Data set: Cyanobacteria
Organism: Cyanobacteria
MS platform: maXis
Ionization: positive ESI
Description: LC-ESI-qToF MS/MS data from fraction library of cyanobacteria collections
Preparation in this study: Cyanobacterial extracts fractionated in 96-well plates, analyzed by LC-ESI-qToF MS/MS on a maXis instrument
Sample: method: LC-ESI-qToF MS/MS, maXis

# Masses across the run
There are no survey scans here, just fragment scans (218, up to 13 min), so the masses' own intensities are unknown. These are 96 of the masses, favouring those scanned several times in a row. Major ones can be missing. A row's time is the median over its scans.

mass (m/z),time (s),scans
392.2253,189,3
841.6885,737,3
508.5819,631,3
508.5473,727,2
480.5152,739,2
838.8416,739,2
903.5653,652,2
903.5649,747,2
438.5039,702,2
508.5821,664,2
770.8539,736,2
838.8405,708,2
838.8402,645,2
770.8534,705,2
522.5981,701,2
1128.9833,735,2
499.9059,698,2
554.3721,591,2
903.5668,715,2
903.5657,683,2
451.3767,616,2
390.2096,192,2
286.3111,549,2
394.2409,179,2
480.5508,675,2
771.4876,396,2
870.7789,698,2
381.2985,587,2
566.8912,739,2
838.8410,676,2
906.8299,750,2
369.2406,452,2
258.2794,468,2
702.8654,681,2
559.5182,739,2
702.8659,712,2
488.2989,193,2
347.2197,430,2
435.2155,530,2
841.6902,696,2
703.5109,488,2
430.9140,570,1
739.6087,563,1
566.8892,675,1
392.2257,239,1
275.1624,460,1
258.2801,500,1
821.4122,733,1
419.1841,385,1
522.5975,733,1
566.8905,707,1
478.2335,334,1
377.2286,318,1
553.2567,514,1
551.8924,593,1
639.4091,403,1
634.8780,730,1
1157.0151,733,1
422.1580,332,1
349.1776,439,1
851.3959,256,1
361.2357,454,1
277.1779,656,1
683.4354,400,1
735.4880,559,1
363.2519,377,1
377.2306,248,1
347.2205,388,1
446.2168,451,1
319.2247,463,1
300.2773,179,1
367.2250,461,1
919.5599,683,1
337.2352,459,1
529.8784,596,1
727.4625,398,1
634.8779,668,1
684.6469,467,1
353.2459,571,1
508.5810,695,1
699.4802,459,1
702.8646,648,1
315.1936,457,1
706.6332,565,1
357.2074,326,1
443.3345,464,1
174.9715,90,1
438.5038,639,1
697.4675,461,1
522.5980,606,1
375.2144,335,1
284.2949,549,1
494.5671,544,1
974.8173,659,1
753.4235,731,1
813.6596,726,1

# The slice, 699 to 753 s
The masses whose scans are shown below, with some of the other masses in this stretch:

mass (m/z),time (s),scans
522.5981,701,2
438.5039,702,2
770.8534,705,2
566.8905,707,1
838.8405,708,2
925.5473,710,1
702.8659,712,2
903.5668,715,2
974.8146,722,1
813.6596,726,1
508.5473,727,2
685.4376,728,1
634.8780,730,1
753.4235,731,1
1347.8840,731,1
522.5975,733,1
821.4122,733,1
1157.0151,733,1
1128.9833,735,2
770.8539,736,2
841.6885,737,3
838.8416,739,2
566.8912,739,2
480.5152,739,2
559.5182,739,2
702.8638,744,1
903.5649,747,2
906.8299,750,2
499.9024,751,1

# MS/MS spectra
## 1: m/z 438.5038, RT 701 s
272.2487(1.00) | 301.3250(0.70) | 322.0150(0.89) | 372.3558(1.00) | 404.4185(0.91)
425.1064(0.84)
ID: Best ion formula, uncertain: C30H64N+. This scan alone may not settle the call.

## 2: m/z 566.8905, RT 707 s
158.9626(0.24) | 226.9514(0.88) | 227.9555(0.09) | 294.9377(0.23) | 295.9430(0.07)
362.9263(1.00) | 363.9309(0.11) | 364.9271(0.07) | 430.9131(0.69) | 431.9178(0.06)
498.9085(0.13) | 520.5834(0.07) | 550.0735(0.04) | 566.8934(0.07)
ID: Likely salt cluster ion.

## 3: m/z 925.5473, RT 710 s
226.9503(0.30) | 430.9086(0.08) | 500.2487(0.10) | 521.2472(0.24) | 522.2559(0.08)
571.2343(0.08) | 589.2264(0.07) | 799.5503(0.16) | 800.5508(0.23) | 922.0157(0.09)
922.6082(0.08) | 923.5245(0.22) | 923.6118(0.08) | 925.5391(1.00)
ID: Best ion formula, uncertain: C55H74N4NaO7+. Another ion of the same compound would help confirm this.

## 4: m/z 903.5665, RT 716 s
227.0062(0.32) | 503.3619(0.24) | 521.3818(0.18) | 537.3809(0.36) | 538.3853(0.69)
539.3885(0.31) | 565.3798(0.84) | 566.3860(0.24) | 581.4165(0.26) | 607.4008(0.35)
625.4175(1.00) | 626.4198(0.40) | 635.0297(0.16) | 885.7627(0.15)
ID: Tentatively C=Cc1c(C)c2cc3nc(c4c5nc(cc6[nH]c(cc1[nH]2)c(C)c6CC)C(C)=C5C(=O)OC4(O)C(=O)OC)C(CCC(=O)OCC=C(C)CCCC(C)CCCC(C)CCCC(C)C)C3C or a related isomer (C55H74N4O7, [M+H]+). This scan alone may not settle the call.

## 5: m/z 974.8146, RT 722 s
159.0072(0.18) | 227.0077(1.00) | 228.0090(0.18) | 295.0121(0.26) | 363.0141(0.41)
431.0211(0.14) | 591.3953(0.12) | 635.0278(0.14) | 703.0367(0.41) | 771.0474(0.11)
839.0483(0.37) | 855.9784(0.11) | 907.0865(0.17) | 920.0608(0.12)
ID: Best ion formula, uncertain: C63H108NO6+. Much of the strong signal is not assigned to this ion.

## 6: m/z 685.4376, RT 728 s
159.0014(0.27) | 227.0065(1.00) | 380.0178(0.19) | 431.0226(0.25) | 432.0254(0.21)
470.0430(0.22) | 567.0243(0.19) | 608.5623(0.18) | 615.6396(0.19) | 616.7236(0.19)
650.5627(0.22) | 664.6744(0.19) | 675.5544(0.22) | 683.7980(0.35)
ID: Composition C42H63NaO4P+; not identified further. Another ion of the same compound would help confirm this.

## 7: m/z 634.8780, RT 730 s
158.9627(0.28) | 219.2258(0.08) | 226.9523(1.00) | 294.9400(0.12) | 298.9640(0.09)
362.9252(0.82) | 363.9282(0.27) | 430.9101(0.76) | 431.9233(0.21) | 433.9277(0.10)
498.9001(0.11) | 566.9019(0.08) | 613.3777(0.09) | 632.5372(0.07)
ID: Likely salt cluster ion.

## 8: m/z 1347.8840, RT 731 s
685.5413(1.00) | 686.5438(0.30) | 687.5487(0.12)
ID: Best ion formula, uncertain: C84H126NaO8P2+. Another ion of the same compound would help confirm this. Much of the strong signal is not assigned to this ion.

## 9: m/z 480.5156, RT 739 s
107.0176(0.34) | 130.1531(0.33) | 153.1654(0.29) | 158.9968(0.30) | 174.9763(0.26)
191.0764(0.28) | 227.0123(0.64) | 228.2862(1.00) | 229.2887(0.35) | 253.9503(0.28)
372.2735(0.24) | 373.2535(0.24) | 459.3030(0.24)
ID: Best ion formula, uncertain: C32H66NO+. This scan alone may not settle the call. Much of the strong signal is not assigned to this ion.

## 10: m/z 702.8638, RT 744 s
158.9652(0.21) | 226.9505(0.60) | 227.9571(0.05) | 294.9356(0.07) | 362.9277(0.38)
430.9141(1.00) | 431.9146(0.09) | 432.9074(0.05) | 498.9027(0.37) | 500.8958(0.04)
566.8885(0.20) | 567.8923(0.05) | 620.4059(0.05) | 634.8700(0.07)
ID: Likely salt cluster ion.

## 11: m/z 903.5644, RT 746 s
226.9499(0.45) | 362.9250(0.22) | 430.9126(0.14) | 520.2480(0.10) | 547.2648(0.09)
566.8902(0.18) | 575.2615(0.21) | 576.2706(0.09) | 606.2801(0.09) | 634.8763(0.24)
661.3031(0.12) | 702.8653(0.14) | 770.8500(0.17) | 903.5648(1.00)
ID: Best ion formula, uncertain: C55H75N4O7+. This scan alone may not settle the call. Much of the strong signal is not assigned to this ion.

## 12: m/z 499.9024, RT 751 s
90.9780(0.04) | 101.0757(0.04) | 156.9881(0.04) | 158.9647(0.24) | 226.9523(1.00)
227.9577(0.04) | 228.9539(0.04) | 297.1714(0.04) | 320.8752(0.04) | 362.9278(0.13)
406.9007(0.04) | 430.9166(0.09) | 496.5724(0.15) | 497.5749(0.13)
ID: Likely inorganic or metal-containing ion.

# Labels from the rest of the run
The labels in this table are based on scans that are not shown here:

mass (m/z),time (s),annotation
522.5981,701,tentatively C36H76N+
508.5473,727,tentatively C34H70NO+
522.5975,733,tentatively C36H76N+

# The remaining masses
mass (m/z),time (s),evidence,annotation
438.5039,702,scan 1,tentatively C30H64N+
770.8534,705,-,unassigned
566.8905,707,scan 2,probably a salt cluster ion
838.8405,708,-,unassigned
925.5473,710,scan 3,tentatively C55H74N4NaO7+
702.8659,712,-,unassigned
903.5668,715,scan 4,"tentatively C=Cc1c(C)c2cc3nc(c4c5nc(cc6[nH]c(cc1[nH]2)c(C)c6CC)C(C)=C5C(=O)OC4(O)C(=O)OC)C(CCC(=O)OCC=C(C)CCCC(C)CCCC(C)CCCC(C)C)C3C or an isomer, C55H74N4O7 [M+H]+"
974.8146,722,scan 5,tentatively C63H108NO6+ (the spectrum may be mixed)
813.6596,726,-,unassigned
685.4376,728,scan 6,probably C42H63NaO4P+
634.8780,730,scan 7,probably a salt cluster ion
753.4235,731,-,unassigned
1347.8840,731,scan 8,tentatively C84H126NaO8P2+ (the spectrum may be mixed)
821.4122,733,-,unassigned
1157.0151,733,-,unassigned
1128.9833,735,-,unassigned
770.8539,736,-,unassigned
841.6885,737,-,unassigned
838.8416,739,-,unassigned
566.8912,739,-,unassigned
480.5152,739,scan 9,tentatively C32H66NO+ (the spectrum may be mixed)
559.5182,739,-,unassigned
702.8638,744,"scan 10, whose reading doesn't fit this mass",unassigned
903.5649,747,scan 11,tentatively C55H75N4O7+ (the spectrum may be mixed)
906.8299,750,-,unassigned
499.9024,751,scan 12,probably an inorganic or metal-containing ion